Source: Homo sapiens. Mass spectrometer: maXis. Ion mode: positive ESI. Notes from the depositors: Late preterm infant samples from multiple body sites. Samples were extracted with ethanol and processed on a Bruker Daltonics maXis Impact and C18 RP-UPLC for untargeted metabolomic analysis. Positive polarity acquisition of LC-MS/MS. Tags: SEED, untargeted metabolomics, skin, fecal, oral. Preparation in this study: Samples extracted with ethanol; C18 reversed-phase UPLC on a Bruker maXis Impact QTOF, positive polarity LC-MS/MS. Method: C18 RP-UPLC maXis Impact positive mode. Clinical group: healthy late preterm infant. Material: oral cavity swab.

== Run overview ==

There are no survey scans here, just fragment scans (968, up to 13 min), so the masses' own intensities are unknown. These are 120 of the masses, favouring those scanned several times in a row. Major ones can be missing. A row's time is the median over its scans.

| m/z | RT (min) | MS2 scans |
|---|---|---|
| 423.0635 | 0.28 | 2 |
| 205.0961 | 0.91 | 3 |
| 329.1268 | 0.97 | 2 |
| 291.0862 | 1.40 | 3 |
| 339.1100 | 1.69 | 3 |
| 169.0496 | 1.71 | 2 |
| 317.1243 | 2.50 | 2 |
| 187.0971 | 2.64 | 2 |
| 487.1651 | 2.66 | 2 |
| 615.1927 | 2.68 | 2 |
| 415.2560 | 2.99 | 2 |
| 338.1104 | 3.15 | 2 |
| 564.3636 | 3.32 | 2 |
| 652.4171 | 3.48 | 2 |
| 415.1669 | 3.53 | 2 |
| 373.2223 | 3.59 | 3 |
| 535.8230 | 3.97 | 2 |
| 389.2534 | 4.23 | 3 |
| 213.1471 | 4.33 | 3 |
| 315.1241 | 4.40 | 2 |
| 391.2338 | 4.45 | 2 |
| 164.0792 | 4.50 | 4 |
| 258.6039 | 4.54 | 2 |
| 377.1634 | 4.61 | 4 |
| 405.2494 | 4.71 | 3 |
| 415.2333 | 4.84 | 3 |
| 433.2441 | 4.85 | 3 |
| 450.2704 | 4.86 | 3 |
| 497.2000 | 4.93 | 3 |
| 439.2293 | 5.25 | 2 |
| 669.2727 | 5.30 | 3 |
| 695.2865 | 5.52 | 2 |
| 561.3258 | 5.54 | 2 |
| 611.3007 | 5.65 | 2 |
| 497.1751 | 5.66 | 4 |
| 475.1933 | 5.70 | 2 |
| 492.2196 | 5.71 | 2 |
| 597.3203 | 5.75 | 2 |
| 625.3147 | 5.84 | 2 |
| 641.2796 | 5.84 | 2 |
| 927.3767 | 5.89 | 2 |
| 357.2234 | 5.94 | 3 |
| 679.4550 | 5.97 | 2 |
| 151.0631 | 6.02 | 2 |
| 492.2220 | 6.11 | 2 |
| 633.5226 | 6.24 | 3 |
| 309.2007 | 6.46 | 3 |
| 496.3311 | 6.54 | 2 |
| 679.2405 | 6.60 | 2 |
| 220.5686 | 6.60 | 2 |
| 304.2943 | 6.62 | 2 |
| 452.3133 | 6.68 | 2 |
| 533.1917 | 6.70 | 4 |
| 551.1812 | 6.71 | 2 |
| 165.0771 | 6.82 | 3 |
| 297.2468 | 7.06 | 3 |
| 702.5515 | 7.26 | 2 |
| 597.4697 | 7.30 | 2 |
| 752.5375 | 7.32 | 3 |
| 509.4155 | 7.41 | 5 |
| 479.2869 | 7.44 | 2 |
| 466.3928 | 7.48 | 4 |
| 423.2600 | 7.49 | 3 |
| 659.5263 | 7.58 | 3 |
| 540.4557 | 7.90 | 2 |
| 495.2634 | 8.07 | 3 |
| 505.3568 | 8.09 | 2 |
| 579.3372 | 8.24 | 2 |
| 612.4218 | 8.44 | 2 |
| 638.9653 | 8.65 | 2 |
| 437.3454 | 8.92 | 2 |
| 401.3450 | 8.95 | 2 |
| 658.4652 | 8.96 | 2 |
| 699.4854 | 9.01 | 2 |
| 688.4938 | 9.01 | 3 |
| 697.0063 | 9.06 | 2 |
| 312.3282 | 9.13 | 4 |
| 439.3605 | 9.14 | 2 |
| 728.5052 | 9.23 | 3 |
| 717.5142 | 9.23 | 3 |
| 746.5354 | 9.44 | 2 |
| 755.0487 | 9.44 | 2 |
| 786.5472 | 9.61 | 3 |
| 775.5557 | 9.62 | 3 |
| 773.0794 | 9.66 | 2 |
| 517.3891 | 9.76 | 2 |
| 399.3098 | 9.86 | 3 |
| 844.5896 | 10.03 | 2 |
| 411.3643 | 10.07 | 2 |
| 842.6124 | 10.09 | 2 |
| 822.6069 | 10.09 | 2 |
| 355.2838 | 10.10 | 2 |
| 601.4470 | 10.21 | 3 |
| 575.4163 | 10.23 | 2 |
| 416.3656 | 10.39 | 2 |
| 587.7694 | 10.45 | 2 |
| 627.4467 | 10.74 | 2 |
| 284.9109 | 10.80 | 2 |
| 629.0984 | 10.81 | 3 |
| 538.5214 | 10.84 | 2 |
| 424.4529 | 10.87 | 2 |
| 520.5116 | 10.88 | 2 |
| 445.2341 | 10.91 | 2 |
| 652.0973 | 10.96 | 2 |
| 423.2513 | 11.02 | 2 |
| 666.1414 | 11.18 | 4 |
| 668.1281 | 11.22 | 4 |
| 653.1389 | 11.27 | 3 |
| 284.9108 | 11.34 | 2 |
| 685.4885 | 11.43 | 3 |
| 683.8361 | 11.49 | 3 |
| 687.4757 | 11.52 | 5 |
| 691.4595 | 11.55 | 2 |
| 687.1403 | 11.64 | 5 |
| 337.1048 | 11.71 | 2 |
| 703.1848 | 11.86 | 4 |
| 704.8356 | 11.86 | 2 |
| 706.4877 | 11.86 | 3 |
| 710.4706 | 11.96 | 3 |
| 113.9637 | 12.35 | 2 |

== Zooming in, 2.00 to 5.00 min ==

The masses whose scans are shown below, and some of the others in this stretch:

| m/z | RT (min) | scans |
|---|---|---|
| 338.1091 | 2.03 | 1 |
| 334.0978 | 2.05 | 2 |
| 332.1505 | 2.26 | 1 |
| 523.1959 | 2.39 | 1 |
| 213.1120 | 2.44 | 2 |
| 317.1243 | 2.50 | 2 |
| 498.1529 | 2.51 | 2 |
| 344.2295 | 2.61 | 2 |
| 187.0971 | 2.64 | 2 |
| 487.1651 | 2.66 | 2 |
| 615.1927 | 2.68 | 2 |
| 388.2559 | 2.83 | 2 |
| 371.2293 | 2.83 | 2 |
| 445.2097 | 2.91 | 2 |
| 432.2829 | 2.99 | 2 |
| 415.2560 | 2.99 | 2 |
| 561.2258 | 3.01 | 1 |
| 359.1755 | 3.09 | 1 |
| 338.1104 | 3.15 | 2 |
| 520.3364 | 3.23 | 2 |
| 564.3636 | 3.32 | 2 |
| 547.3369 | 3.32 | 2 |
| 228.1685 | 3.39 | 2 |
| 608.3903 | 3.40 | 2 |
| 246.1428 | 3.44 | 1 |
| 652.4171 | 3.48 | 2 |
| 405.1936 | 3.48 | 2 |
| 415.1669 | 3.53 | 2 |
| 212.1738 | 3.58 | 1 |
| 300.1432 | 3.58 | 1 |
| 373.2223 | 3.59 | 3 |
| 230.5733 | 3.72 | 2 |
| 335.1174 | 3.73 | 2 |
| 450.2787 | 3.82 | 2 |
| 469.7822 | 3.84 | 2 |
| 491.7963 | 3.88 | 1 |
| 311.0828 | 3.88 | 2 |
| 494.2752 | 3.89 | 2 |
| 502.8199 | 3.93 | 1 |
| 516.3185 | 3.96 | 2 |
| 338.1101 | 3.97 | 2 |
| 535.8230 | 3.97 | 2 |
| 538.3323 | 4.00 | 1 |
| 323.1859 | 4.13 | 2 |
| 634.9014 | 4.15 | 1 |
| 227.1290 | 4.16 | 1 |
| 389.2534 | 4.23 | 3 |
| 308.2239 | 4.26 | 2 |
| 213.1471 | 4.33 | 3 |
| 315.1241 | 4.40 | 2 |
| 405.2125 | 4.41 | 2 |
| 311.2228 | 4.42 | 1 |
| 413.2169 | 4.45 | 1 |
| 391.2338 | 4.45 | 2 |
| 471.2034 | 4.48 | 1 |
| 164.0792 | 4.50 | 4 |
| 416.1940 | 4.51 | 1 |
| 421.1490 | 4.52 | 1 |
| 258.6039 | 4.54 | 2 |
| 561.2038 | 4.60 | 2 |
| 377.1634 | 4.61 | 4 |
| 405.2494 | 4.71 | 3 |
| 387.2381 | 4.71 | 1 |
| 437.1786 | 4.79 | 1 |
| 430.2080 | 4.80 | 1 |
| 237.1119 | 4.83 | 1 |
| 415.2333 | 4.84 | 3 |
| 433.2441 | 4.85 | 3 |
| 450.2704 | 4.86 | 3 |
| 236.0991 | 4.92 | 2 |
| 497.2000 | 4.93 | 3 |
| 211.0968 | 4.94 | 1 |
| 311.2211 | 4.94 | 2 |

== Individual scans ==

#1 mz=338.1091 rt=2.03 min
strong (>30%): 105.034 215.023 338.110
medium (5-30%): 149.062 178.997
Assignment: Ion formula probably C18H18NaO5+. The selected precursor is its M+1 isotope peak.

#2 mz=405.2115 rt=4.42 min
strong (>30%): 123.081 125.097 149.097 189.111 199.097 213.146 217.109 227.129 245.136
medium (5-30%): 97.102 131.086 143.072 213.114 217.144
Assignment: Ion formula probably C19H33O9+.
Peak assignments:
- 97.102: C7H13+
- 123.081: C8H11O+
- 125.097: C8H13O+
- 131.086: C10H11+
- 143.072: C7H11O3+
- 149.097: C10H13O+
- 189.111: C9H17O4+
- 199.097: C10H15O4+
- 213.114: C11H17O4+
- 217.109: C10H17O5+
- 217.144: C11H21O4+
- 227.129: C12H19O4+

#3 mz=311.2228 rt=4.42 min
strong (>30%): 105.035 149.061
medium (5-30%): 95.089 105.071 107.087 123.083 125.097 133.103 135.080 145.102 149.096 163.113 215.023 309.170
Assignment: Ion formula probably C18H31O4+. Confidence 0.72.
Peak assignments:
- 105.035: C7H5O+
- 105.071: C8H9+
- 107.087: C8H11+
- 125.097: C8H13O+
- 133.103: C10H13+
- 135.080: C9H11O+
- 145.102: C11H13+
- 149.061: C9H9O2+
- 149.096: C10H13O+
- 163.113: C11H15O+

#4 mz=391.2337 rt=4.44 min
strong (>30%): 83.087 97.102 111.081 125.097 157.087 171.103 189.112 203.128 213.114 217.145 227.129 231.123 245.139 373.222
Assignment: Ion formula probably C19H35O8+.
Peak assignments:
- 83.087: C6H11+
- 97.102: C7H13+
- 111.081: C7H11O+
- 125.097: C8H13O+
- 157.087: C8H13O3+
- 171.103: C9H15O3+
- 189.112: C9H17O4+
- 203.128: C10H19O4+
- 213.114: C11H17O4+
- 217.145: C11H21O4+
- 227.129: C12H19O4+
- 231.123: C11H19O5+
- 245.139: C12H21O5+
- 373.222: C19H33O7+ loss of H2O

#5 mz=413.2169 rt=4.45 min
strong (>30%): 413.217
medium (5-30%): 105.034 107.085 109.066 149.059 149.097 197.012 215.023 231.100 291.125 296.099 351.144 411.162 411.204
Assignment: Ion formula probably C21H33O8+. A better scan would help confirm this. Confidence 0.73.
Peak assignments:
- 105.034: C7H5O+
- 107.085: C8H11+
- 109.066: C7H9O+
- 149.059: C9H9O2+
- 149.097: C10H13O+
- 351.144: C18H23O7+
- 413.217: C21H33O8+ precursor

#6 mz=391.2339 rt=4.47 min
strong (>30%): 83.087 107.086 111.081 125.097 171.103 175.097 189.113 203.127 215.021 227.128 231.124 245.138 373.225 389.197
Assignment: Ion formula probably C19H35O8+. A better scan would help confirm this. Confidence 0.75.
Peak assignments:
- 83.087: C6H11+
- 107.086: C8H11+
- 111.081: C7H11O+
- 125.097: C8H13O+
- 171.103: C9H15O3+
- 175.097: C8H15O4+
- 189.113: C9H17O4+
- 203.127: C10H19O4+
- 227.128: C12H19O4+
- 231.124: C11H19O5+
- 245.138: C12H21O5+
- 373.225: C19H33O7+ loss of H2O

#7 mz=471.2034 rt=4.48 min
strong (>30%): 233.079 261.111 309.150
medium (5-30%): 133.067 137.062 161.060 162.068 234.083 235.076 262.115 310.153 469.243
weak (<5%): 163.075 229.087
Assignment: Ion formula probably C24H32NaO8+. A better scan would help confirm this. Confidence 0.73.
Peak assignments:
- 133.067: C9H9O+
- 137.062: C8H9O2+
- 161.060: C10H9O2+
- 229.087: C14H13O3+

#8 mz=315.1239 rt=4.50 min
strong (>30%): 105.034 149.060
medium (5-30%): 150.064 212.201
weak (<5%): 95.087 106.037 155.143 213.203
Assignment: [M+H]+ of C18H18O5; probably Diethylene glycol dibenzoate, O=C(OCCOCCOC(=O)c1ccccc1)c1ccccc1 or a near isomer. Confidence 0.89.
Peak assignments:
- 105.034: C7H5O+
- 149.060: C9H9O2+
Possible structures for C18H18O5 [M+H]+ (probability):
- Diethylene glycol dibenzoate, O=C(OCCOCCOC(=O)c1ccccc1)c1ccccc1: 48%
- something else: 52%

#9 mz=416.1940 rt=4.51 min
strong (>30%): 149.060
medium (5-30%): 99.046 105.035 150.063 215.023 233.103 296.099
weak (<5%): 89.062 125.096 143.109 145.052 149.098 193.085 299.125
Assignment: Ion formula probably C19H30NO9+. Confidence 0.67.
Peak assignments:
- 89.062: C4H9O2+
- 99.046: C5H7O2+
- 105.035: C7H5O+
- 145.052: C6H9O4+
- 149.060: C9H9O2+
- 233.103: C10H17O6+
- 296.099: C10H18NO9+
Possible structures for C19H26O9 [M+NH4]+ (probability):
- O=C(O)CCC(=O)OCCOCCOCCOCCOC(=O)c1ccccc1 (in silico): 17%
- something else: 83%

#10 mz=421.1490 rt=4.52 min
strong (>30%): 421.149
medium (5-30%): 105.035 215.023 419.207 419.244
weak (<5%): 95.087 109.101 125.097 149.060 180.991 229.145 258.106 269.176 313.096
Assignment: Ion formula probably C19H26NaO9+. A better scan would help confirm this. Confidence 0.71.
Peak assignments:
- 95.087: C7H11+
- 105.035: C7H5O+
- 109.101: C8H13+
- 125.097: C8H13O+
- 149.060: C9H9O2+
- 229.145: C12H21O4+
- 313.096: C14H17O8+
- 421.149: C19H26NaO9+ precursor

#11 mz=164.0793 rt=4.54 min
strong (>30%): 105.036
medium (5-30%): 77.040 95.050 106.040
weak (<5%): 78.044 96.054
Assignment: The ion is C10H11O2+. The selected precursor is its M+1 isotope peak.

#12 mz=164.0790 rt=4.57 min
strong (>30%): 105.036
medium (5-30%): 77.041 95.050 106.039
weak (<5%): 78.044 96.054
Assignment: The ion is C10H11O2+. The selected precursor is its M+1 isotope peak.

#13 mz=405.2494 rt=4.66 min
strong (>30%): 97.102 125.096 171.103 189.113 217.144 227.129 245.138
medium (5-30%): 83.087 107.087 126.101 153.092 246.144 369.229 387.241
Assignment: Ion formula probably C20H37O8+.
Peak assignments:
- 83.087: C6H11+
- 97.102: C7H13+
- 107.087: C8H11+
- 125.096: C8H13O+
- 153.092: C9H13O2+
- 171.103: C9H15O3+
- 189.113: C9H17O4+
- 217.144: C11H21O4+
- 227.129: C12H19O4+
- 245.138: C12H21O5+
- 369.229: C20H33O6+ loss of 2 H2O
- 387.241: C20H35O7+ loss of H2O

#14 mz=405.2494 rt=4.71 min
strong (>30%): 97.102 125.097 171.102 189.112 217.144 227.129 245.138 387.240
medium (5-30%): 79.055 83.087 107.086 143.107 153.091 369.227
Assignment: Ion formula probably C20H37O8+.
Peak assignments:
- 79.055: C6H7+
- 83.087: C6H11+
- 97.102: C7H13+
- 107.086: C8H11+
- 125.097: C8H13O+
- 143.107: C8H15O2+
- 153.091: C9H13O2+
- 171.102: C9H15O3+
- 189.112: C9H17O4+
- 217.144: C11H21O4+
- 227.129: C12H19O4+
- 245.138: C12H21O5+
- 369.227: C20H33O6+ loss of 2 H2O
- 387.240: C20H35O7+ loss of H2O

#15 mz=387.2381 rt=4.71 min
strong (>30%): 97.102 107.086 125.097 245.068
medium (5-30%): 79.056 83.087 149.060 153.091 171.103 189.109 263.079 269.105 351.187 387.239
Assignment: Ion formula probably C20H35O7+. Another ion of the same compound would help confirm this. Confidence 0.65.
Peak assignments:
- 79.056: C6H7+
- 83.087: C6H11+
- 97.102: C7H13+
- 107.086: C8H11+
- 125.097: C8H13O+
- 149.060: C9H9O2+
- 153.091: C9H13O2+
- 171.103: C9H15O3+
- 245.068: C10H13O7+
- 387.239: C20H35O7+ precursor

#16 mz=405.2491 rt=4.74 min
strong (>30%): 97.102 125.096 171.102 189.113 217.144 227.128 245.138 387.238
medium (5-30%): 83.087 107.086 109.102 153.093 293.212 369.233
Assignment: Ion formula probably C20H37O8+.
Peak assignments:
- 83.087: C6H11+
- 97.102: C7H13+
- 107.086: C8H11+
- 109.102: C8H13+
- 125.096: C8H13O+
- 153.093: C9H13O2+
- 171.102: C9H15O3+
- 189.113: C9H17O4+
- 217.144: C11H21O4+
- 227.128: C12H19O4+
- 245.138: C12H21O5+
- 293.212: C18H29O3+
- 387.238: C20H35O7+ loss of H2O

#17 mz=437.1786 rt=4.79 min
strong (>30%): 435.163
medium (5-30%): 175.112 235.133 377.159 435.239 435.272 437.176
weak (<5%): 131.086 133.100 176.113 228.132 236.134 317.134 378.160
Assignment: Likely formula C20H30O9 ([M+Na]+, ion C20H30NaO9+).

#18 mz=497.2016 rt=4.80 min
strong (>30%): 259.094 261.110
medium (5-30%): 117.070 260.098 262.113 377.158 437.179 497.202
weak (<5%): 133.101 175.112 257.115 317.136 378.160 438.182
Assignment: Ion formula probably C22H34NaO11+. A better scan would help confirm this. Confidence 0.75.
Peak assignments:
- 117.070: C9H9+
- 259.094: C13H16NaO4+
- 317.136: C16H22NaO5+
- 437.179: C20H30NaO9+ loss of C2H4O2
- 497.202: C22H34NaO11+ precursor

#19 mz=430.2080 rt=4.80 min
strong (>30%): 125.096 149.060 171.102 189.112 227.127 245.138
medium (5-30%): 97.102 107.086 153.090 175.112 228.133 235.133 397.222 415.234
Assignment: Likely formula C20H28O9 ([M+NH4]+, ion C20H32NO9+). Confidence 0.86. Class: Benzene and substituted derivatives. A better scan would help confirm this.
Peak assignments:
- 97.102: C7H13+
- 107.086: C8H11+
- 125.096: C8H13O+
- 149.060: C9H9O2+
- 153.090: C9H13O2+
- 171.102: C9H15O3+
- 175.112: C12H15O+
- 189.112: C9H17O4+
- 227.127: C12H19O4+
- 235.133: C14H19O3+
- 245.138: C12H21O5+

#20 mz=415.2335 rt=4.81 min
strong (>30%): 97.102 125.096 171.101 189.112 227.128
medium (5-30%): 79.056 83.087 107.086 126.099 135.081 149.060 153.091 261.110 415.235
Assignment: Ion formula probably C21H35O8+. Confidence 0.67.
Peak assignments:
- 79.056: C6H7+
- 83.087: C6H11+
- 97.102: C7H13+
- 107.086: C8H11+
- 125.096: C8H13O+
- 135.081: C9H11O+
- 149.060: C9H9O2+
- 153.091: C9H13O2+
- 171.101: C9H15O3+
- 189.112: C9H17O4+
- 227.128: C12H19O4+
- 415.235: C21H35O8+ precursor

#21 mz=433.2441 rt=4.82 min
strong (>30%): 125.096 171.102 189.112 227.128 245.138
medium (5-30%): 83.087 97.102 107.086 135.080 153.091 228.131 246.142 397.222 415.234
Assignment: Reads as magnesium adduct ion (MgC18H39N3O5S+). Confidence 0.54.

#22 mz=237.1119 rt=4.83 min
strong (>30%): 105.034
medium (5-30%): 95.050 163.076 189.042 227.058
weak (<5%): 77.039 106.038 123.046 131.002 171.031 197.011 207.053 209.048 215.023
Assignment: Likely formula C13H16O4 ([M+H]+, ion C13H17O4+). A better scan would help confirm this. Confidence 0.71.
Peak assignments:
- 77.039: C6H5+
- 95.050: C6H7O+
- 105.034: C7H5O+
- 163.076: C10H11O2+ loss of C3H6O2

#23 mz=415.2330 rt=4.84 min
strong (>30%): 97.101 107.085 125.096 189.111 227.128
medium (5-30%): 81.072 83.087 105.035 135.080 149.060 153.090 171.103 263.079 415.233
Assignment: Ion formula probably C21H35O8+. Confidence 0.67.
Peak assignments:
- 83.087: C6H11+
- 97.101: C7H13+
- 105.035: C7H5O+
- 107.085: C8H11+
- 125.096: C8H13O+
- 135.080: C9H11O+
- 149.060: C9H9O2+
- 153.090: C9H13O2+
- 171.103: C9H15O3+
- 189.111: C9H17O4+
- 227.128: C12H19O4+
- 263.079: C10H15O8+
- 415.233: C21H35O8+ precursor

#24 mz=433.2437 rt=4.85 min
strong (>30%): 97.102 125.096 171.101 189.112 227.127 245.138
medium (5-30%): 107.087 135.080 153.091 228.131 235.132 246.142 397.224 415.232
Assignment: Reads as magnesium adduct ion (MgC18H39N3O5S+). Confidence 0.54.

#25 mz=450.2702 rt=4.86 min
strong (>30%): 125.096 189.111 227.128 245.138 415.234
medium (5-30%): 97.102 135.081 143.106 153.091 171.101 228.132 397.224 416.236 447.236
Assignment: Ion formula probably C21H40NO9+.
Peak assignments:
- 97.102: C7H13+
- 125.096: C8H13O+
- 135.081: C9H11O+
- 143.106: C8H15O2+
- 153.091: C9H13O2+
- 171.101: C9H15O3+
- 189.111: C9H17O4+
- 227.128: C12H19O4+
- 245.138: C12H21O5+
- 397.224: C21H33O7+ loss of 2 H2O + NH3
- 415.234: C21H35O8+ loss of H2O + NH3

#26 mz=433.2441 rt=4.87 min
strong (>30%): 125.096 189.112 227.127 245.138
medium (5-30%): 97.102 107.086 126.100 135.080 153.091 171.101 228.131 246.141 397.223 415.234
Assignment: Reads as magnesium adduct ion (MgC18H39N3O5S+). Confidence 0.54.

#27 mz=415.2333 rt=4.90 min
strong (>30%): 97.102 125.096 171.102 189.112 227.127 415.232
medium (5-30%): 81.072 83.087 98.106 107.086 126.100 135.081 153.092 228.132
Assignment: Ion formula probably C21H35O8+. Confidence 0.67.
Peak assignments:
- 81.072: C6H9+
- 83.087: C6H11+
- 97.102: C7H13+
- 107.086: C8H11+
- 125.096: C8H13O+
- 135.081: C9H11O+
- 153.092: C9H13O2+
- 171.102: C9H15O3+
- 189.112: C9H17O4+
- 227.127: C12H19O4+
- 415.232: C21H35O8+ precursor

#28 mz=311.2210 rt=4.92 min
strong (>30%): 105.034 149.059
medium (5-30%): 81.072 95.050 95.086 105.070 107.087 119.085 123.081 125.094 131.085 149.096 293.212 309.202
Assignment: Ion formula probably C18H31O4+. Confidence 0.72.
Peak assignments:
- 81.072: C6H9+
- 95.050: C6H7O+
- 95.086: C7H11+
- 105.034: C7H5O+
- 105.070: C8H9+
- 107.087: C8H11+
- 119.085: C9H11+
- 123.081: C8H11O+
- 131.085: C10H11+
- 149.059: C9H9O2+
- 149.096: C10H13O+
- 293.212: C18H29O3+ loss of H2O

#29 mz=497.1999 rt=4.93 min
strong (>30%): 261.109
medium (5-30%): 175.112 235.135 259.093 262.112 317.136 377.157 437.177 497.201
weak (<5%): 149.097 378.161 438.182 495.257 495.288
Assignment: Ion formula probably C22H34NaO11+. A better scan would help confirm this. Confidence 0.71.
Peak assignments:
- 175.112: C12H15O+
- 235.135: C14H19O3+
- 259.093: C13H16NaO4+
- 261.109: C13H18NaO4+
- 317.136: C16H22NaO5+
- 437.177: C20H30NaO9+ loss of C2H4O2
- 497.201: C22H34NaO11+ precursor

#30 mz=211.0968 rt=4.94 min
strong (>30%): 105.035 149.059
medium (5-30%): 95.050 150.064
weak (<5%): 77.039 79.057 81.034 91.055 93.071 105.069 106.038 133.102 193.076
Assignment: Likely 2-(2-Hydroxyethoxy)ethyl benzoate, O=C(OCCOCCO)c1ccccc1 (C11H14O4, [M+H]+). Confidence 0.74. Class: Benzene and substituted derivatives.
Peak assignments:
- 95.050: C6H7O+
- 105.035: C7H5O+ benzoyl
- 149.059: C9H9O2+ (*CCOC(=O)c1ccccc1)
Possible structures for C11H14O4 [M+H]+ (probability):
- 2-(2-Hydroxyethoxy)ethyl benzoate, O=C(OCCOCCO)c1ccccc1: 74%
- something else: 26%

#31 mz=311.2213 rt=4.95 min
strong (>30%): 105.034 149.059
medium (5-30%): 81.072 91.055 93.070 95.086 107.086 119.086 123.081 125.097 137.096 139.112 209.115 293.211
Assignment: Ion formula probably C18H31O4+. Confidence 0.72.
Peak assignments:
- 81.072: C6H9+
- 91.055: C7H7+
- 93.070: C7H9+
- 95.086: C7H11+
- 105.034: C7H5O+
- 107.086: C8H11+
- 119.086: C9H11+
- 123.081: C8H11O+
- 125.097: C8H13O+
- 137.096: C9H13O+
- 139.112: C9H15O+
- 149.059: C9H9O2+
- 293.211: C18H29O3+ loss of H2O

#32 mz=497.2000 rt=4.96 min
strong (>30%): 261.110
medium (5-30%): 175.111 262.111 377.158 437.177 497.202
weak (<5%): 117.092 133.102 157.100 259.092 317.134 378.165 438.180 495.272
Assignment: Ion formula probably C22H34NaO11+. A better scan would help confirm this. Confidence 0.73.
Peak assignments:
- 261.110: C13H18NaO4+
- 317.134: C16H22NaO5+
- 437.177: C20H30NaO9+ loss of C2H4O2
- 497.202: C22H34NaO11+ precursor

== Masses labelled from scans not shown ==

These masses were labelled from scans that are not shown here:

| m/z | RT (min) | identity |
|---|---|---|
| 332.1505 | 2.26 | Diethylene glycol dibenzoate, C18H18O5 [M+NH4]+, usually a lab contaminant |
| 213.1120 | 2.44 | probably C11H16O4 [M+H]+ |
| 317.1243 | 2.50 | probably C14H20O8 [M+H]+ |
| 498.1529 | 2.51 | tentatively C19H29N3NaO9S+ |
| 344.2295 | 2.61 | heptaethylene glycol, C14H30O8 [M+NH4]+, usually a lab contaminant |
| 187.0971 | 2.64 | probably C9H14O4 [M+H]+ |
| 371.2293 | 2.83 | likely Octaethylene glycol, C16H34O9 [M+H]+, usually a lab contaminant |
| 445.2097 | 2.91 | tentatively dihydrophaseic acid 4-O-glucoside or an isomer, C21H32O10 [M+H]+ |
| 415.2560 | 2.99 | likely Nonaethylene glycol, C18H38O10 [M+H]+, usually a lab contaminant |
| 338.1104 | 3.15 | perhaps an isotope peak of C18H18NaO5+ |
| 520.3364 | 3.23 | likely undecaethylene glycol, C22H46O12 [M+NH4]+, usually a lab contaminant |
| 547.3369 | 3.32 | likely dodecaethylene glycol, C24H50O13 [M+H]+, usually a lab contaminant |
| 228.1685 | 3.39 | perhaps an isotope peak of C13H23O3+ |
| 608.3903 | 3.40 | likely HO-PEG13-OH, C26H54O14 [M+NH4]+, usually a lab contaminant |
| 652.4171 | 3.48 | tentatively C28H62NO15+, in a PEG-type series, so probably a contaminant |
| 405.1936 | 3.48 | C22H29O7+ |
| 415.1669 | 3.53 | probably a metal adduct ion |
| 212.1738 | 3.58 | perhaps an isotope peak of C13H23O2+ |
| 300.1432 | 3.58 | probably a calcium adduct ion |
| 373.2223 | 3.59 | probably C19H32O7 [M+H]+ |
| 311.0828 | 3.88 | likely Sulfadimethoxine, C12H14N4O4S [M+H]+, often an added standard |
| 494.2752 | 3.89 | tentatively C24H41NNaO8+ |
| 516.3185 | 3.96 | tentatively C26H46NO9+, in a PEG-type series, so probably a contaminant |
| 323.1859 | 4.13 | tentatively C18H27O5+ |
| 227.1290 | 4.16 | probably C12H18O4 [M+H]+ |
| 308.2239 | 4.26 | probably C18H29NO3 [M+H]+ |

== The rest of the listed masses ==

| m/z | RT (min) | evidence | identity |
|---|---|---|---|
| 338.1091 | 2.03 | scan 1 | perhaps an isotope peak of C18H18NaO5+ |
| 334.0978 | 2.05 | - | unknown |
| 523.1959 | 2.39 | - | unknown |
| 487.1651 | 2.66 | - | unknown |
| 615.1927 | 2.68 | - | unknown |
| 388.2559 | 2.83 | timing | probably [M+NH4]+ of the molecule that gives 371.2293 (likely Octaethylene glycol), usually a lab contaminant |
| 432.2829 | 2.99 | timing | probably [M+NH4]+ of the molecule that gives 415.2560 (likely Nonaethylene glycol), usually a lab contaminant |
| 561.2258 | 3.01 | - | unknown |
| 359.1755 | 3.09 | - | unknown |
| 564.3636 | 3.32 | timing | probably [M+NH4]+ of the molecule that gives 547.3369 (likely dodecaethylene glycol), usually a lab contaminant |
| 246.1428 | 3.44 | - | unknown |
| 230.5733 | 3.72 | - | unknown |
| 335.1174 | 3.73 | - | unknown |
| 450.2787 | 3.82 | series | probably an ethoxylated polymer, one of a series with steps of C2H4O |
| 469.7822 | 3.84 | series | probably an ethoxylated polymer, one of a series with steps of C2H4O |
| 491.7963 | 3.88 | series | probably an ethoxylated polymer, one of a series with steps of C2H4O |
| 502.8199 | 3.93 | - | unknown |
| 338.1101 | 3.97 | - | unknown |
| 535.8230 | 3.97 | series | probably an ethoxylated polymer, one of a series with steps of C2H4O |
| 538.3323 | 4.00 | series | probably an ethoxylated polymer, one of a series with steps of C2H4O |
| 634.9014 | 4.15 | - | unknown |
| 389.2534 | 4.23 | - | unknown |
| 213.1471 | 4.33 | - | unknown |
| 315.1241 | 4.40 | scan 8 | likely Diethylene glycol dibenzoate or an isomer, C18H18O5 [M+H]+, usually a lab contaminant |
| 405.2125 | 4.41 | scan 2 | tentatively C19H33O9+ |
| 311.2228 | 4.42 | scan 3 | tentatively C18H31O4+ |
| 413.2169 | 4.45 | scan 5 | tentatively C21H33O8+ |
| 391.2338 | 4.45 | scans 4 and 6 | tentatively C19H35O8+ |
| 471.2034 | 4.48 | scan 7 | tentatively C24H32NaO8+ |
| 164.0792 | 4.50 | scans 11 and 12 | perhaps an isotope peak of C10H11O2+ |
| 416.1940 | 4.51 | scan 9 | tentatively C19H30NO9+ |
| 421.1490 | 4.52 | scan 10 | tentatively C19H26NaO9+ |
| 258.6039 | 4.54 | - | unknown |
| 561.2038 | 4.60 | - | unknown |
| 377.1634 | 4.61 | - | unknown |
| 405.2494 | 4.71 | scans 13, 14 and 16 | tentatively C20H37O8+ |
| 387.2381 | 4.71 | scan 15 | tentatively C20H35O7+ |
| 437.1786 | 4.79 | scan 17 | probably C20H30O9 [M+Na]+ |
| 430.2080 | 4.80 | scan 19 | probably C20H28O9 [M+NH4]+ |
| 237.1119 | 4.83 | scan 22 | probably C13H16O4 [M+H]+ |
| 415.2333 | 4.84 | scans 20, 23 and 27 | tentatively C21H35O8+ |
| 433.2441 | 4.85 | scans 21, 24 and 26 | probably a magnesium adduct ion |
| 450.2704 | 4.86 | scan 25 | tentatively C21H40NO9+ |
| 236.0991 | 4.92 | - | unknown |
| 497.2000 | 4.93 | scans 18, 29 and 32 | tentatively C22H34NaO11+ |
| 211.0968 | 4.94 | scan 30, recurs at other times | likely 2-(2-Hydroxyethoxy)ethyl benzoate, C11H14O4 [M+H]+, usually a lab contaminant (perhaps background, or a peak's tail) |
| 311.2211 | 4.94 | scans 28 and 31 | tentatively C18H31O4+ |

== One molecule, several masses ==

- At 2.83 min, 2 masses probably come from one molecule, likely Octaethylene glycol (C16H34O9), usually a lab contaminant: 371.2293 [M+H]+ and 388.2559 [M+NH4]+.
- At 2.99 min, 2 masses probably come from one molecule, likely Nonaethylene glycol (C18H38O10), usually a lab contaminant: 415.2560 [M+H]+ and 432.2829 [M+NH4]+.
- At 3.32 min, 2 masses probably come from one molecule, likely dodecaethylene glycol (C24H50O13), usually a lab contaminant: 547.3369 [M+H]+ and 564.3636 [M+NH4]+.